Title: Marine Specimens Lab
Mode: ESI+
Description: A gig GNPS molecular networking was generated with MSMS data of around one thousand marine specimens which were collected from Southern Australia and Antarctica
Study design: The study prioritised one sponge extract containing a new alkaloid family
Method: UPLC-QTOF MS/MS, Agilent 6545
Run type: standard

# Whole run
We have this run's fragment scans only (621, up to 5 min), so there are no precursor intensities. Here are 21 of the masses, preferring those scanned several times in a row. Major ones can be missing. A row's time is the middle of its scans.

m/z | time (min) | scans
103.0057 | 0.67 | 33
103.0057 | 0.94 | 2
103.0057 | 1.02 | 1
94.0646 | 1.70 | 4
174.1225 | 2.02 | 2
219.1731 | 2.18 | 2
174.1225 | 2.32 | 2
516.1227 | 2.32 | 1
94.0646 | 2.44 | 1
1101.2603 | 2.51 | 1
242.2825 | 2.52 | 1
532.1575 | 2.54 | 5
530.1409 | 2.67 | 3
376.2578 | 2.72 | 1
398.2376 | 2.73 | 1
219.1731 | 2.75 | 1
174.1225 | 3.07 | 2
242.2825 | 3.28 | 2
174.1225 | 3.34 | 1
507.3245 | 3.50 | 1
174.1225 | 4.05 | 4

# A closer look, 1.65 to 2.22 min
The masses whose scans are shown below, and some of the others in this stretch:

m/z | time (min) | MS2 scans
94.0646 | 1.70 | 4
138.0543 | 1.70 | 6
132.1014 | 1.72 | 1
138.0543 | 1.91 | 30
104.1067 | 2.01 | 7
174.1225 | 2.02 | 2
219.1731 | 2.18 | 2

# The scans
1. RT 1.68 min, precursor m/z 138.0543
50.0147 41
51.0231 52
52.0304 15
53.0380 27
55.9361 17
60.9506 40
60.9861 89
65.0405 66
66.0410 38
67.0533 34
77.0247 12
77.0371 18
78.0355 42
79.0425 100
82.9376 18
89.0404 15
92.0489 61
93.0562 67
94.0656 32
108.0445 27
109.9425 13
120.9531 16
The ion is C7H8NO2+. Likely class: Pyridines and derivatives.
Peak formulas, by exact mass: m/z 51.0231 C4H3+ loss of C3H5NO2; m/z 53.0380 C4H5+ loss of C3H3NO2; m/z 67.0533 C5H7+ loss of C2HNO2; m/z 77.0371 C6H5+ loss of CH3NO2; m/z 92.0489 C6H6N+ loss of CH2O2; m/z 94.0656 C6H8N+ loss of CO2; m/z 108.0445 C6H6NO+ loss of CH2O

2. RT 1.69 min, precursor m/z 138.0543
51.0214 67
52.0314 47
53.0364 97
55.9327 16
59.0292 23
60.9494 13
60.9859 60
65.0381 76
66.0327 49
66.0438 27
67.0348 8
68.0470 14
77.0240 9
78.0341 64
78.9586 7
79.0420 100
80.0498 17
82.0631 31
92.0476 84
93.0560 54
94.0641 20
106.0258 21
The ion is C7H8NO2+.
Peak formulas, by exact mass: m/z 51.0214 C4H3+ loss of C3H5NO2; m/z 65.0381 C5H5+ loss of C2H3NO2; m/z 66.0327 C4H4N+ loss of C3H4O2; m/z 78.0341 C5H4N+ loss of C2H4O2; m/z 80.0498 C5H6N+ loss of C2H2O2; m/z 94.0641 C6H8N+ loss of CO2

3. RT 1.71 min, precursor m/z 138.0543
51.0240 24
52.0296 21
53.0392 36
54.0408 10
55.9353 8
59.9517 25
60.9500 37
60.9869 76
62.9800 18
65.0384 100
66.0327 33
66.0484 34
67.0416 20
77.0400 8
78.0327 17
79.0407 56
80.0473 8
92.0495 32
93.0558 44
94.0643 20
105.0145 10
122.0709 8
The ion is C7H8NO2+. Likely class: Pyridines and derivatives.
Peak formulas, by exact mass: m/z 51.0240 C4H3+ loss of C3H5NO2; m/z 53.0392 C4H5+ loss of C3H3NO2; m/z 65.0384 C5H5+ loss of C2H3NO2; m/z 66.0327 C4H4N+ loss of C3H4O2; m/z 78.0327 C5H4N+ loss of C2H4O2; m/z 92.0495 C6H6N+ loss of CH2O2; m/z 94.0643 C6H8N+ loss of CO2

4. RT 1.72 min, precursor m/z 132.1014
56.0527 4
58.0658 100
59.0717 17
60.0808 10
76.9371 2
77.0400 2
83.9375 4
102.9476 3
The ion is C6H14NO2+.
Peak formulas, by exact mass: m/z 58.0658 C3H8N+ loss of C3H6O2; m/z 60.0808 C3H10N+ loss of C3H4O2
Possible structures for C6H13NO2 [M+H]+ (probability): Beta-alanine betaine, C[N+](C)(C)CCC(=O)[O-]: 43%; none of these: 57%

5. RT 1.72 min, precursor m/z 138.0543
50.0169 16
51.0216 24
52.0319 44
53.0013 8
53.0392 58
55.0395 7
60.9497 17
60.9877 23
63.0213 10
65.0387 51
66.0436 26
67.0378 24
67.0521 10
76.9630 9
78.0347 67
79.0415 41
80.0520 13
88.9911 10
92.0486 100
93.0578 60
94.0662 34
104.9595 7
The ion is C7H8NO2+.
Peak formulas, by exact mass: m/z 51.0216 C4H3+ loss of C3H5NO2; m/z 53.0013 C3HO+ loss of C4H7NO; m/z 53.0392 C4H5+ loss of C3H3NO2; m/z 65.0387 C5H5+ loss of C2H3NO2; m/z 78.0347 C5H4N+ loss of C2H4O2; m/z 92.0486 C6H6N+ loss of CH2O2; m/z 94.0662 C6H8N+ loss of CO2

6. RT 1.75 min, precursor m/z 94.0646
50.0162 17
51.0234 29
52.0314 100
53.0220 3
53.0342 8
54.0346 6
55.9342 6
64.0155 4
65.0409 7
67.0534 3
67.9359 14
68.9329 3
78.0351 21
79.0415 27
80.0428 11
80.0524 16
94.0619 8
The ion is C6H8N+. Possibly formed in the source.
Peak formulas, by exact mass: m/z 51.0234 C4H3+ loss of C2H5N; m/z 78.0351 C5H4N+ loss of CH4

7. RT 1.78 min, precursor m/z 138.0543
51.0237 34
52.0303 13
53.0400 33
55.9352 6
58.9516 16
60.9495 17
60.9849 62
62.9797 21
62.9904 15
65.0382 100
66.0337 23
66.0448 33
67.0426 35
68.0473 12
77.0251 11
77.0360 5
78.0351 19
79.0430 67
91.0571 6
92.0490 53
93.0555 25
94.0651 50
The ion is C7H8NO2+. Likely class: Pyridines and derivatives.
Peak formulas, by exact mass: m/z 51.0237 C4H3+ loss of C3H5NO2; m/z 53.0400 C4H5+ loss of C3H3NO2; m/z 65.0382 C5H5+ loss of C2H3NO2; m/z 66.0337 C4H4N+ loss of C3H4O2; m/z 78.0351 C5H4N+ loss of C2H4O2; m/z 92.0490 C6H6N+ loss of CH2O2; m/z 94.0651 C6H8N+ loss of CO2

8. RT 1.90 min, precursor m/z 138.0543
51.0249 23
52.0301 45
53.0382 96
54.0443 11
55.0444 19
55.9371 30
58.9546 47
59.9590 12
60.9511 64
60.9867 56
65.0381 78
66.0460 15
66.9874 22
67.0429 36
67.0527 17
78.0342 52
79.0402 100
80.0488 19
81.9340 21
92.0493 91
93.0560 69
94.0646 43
The ion is C7H8NO2+.
Peak formulas, by exact mass: m/z 53.0382 C4H5+ loss of C3H3NO2; m/z 65.0381 C5H5+ loss of C2H3NO2; m/z 67.0527 C5H7+ loss of C2HNO2; m/z 78.0342 C5H4N+ loss of C2H4O2; m/z 80.0488 C5H6N+ loss of C2H2O2; m/z 92.0493 C6H6N+ loss of CH2O2; m/z 94.0646 C6H8N+ loss of CO2

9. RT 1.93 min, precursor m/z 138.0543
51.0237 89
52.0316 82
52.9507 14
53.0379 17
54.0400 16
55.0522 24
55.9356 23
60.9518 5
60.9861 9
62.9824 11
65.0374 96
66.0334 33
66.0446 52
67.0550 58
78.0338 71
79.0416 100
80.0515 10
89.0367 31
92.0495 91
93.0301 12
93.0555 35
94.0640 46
The ion is C7H8NO2+.
Peak formulas, by exact mass: m/z 51.0237 C4H3+ loss of C3H5NO2; m/z 65.0374 C5H5+ loss of C2H3NO2; m/z 66.0334 C4H4N+ loss of C3H4O2; m/z 67.0550 C5H7+ loss of C2HNO2; m/z 78.0338 C5H4N+ loss of C2H4O2; m/z 92.0495 C6H6N+ loss of CH2O2; m/z 94.0640 C6H8N+ loss of CO2

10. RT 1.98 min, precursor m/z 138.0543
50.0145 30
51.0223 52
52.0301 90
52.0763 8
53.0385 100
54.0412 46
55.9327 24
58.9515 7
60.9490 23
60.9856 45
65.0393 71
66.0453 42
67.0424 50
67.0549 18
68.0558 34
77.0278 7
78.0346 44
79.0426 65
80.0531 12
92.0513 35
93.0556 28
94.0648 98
The ion is C7H8NO2+. Likely class: Pyridines and derivatives.
Peak formulas, by exact mass: m/z 51.0223 C4H3+ loss of C3H5NO2; m/z 53.0385 C4H5+ loss of C3H3NO2; m/z 65.0393 C5H5+ loss of C2H3NO2; m/z 67.0549 C5H7+ loss of C2HNO2; m/z 78.0346 C5H4N+ loss of C2H4O2; m/z 94.0648 C6H8N+ loss of CO2

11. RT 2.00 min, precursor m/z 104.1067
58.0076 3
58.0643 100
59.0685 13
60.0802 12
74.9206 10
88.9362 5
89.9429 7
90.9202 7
The ion is C5H14NO+.
Peak formulas, by exact mass: m/z 58.0643 C3H8N+ loss of C2H6O; m/z 60.0802 C3H10N+ loss of C2H4O

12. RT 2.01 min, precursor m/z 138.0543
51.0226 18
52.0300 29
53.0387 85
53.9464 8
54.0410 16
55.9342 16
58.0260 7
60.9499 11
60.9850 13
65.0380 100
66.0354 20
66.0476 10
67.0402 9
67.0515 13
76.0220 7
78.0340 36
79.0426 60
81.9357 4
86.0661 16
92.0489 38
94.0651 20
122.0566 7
The ion is C7H8NO2+.
Peak formulas, by exact mass: m/z 51.0226 C4H3+ loss of C3H5NO2; m/z 53.0387 C4H5+ loss of C3H3NO2; m/z 65.0380 C5H5+ loss of C2H3NO2; m/z 78.0340 C5H4N+ loss of C2H4O2; m/z 92.0489 C6H6N+ loss of CH2O2; m/z 94.0651 C6H8N+ loss of CO2

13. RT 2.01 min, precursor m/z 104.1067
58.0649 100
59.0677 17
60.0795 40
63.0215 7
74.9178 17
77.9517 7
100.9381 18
The ion is C5H14NO+.
Peak formulas, by exact mass: m/z 58.0649 C3H8N+ loss of C2H6O; m/z 60.0795 C3H10N+ loss of C2H4O

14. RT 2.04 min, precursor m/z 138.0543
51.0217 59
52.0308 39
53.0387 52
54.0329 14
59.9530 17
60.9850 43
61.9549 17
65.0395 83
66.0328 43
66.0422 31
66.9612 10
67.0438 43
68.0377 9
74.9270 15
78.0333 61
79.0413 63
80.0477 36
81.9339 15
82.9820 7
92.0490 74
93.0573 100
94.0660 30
The ion is C7H8NO2+. Likely class: Pyridines and derivatives.
Peak formulas, by exact mass: m/z 51.0217 C4H3+ loss of C3H5NO2; m/z 53.0387 C4H5+ loss of C3H3NO2; m/z 54.0329 C3H4N+ loss of C4H4O2; m/z 65.0395 C5H5+ loss of C2H3NO2; m/z 66.0328 C4H4N+ loss of C3H4O2; m/z 78.0333 C5H4N+ loss of C2H4O2; m/z 92.0490 C6H6N+ loss of CH2O2; m/z 94.0660 C6H8N+ loss of CO2

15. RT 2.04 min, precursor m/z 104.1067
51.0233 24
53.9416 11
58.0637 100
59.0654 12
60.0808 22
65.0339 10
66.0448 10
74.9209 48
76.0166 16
The ion is C5H14NO+.
Peak formulas, by exact mass: m/z 58.0637 C3H8N+ loss of C2H6O; m/z 60.0808 C3H10N+ loss of C2H4O

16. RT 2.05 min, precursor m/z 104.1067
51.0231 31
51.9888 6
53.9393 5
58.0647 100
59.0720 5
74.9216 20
The ion is C5H14NO+.
Peak formulas, by exact mass: m/z 58.0647 C3H8N+ loss of C2H6O

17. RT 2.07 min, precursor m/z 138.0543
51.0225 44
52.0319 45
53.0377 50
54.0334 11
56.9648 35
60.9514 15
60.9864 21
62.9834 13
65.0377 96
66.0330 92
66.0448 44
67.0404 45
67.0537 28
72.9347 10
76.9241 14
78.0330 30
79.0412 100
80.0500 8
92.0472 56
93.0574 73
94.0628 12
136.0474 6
The ion is C7H8NO2+. Likely class: Pyridines and derivatives.
Peak formulas, by exact mass: m/z 51.0225 C4H3+ loss of C3H5NO2; m/z 53.0377 C4H5+ loss of C3H3NO2; m/z 54.0334 C3H4N+ loss of C4H4O2; m/z 65.0377 C5H5+ loss of C2H3NO2; m/z 66.0330 C4H4N+ loss of C3H4O2; m/z 67.0537 C5H7+ loss of C2HNO2; m/z 78.0330 C5H4N+ loss of C2H4O2; m/z 80.0500 C5H6N+ loss of C2H2O2

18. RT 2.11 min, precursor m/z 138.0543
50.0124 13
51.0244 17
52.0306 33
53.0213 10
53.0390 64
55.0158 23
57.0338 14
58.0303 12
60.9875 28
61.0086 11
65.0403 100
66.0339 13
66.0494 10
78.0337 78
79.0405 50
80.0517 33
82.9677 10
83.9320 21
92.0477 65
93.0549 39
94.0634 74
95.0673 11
The ion is C7H8NO2+. This scan alone may not settle the call.

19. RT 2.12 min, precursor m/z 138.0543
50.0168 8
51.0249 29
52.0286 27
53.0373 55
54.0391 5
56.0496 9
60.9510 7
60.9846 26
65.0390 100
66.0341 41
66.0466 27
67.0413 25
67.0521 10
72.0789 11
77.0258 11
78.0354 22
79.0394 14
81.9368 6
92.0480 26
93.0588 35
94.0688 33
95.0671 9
The ion is C7H8NO2+.
Peak formulas, by exact mass: m/z 53.0373 C4H5+ loss of C3H3NO2; m/z 56.0496 C3H6N+ loss of C4H2O2; m/z 65.0390 C5H5+ loss of C2H3NO2; m/z 66.0341 C4H4N+ loss of C3H4O2; m/z 92.0480 C6H6N+ loss of CH2O2

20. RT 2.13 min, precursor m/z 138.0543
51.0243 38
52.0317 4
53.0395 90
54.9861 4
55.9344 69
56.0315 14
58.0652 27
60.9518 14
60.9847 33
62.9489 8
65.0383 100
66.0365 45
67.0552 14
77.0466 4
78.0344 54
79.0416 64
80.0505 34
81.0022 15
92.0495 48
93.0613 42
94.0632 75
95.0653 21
The ion is C7H8NO2+.
Peak formulas, by exact mass: m/z 51.0243 C4H3+ loss of C3H5NO2; m/z 53.0395 C4H5+ loss of C3H3NO2; m/z 65.0383 C5H5+ loss of C2H3NO2; m/z 67.0552 C5H7+ loss of C2HNO2; m/z 78.0344 C5H4N+ loss of C2H4O2; m/z 80.0505 C5H6N+ loss of C2H2O2; m/z 92.0495 C6H6N+ loss of CH2O2

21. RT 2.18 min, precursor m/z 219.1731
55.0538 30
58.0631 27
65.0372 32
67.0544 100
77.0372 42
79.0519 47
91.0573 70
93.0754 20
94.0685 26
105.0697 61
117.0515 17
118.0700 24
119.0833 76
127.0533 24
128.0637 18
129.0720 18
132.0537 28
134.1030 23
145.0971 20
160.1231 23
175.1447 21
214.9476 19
The ion is C15H23O+. Some main peaks are unassigned, so the spectrum may be mixed.

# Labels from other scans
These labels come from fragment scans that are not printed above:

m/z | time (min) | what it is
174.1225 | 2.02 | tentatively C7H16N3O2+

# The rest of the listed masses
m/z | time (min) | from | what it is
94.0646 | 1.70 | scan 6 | C6H8N+
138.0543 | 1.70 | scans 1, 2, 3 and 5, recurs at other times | C7H8NO2+ (perhaps background, or a peak's tail)
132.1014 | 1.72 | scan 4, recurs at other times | C6H14NO2+ (perhaps background, or a peak's tail)
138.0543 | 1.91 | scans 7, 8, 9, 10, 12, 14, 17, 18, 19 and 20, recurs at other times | C7H8NO2+ (perhaps background, or a peak's tail)
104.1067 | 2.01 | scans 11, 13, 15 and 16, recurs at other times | C5H14NO+ (perhaps background, or a peak's tail)
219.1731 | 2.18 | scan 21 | probably C15H23O+ (the spectrum may be mixed)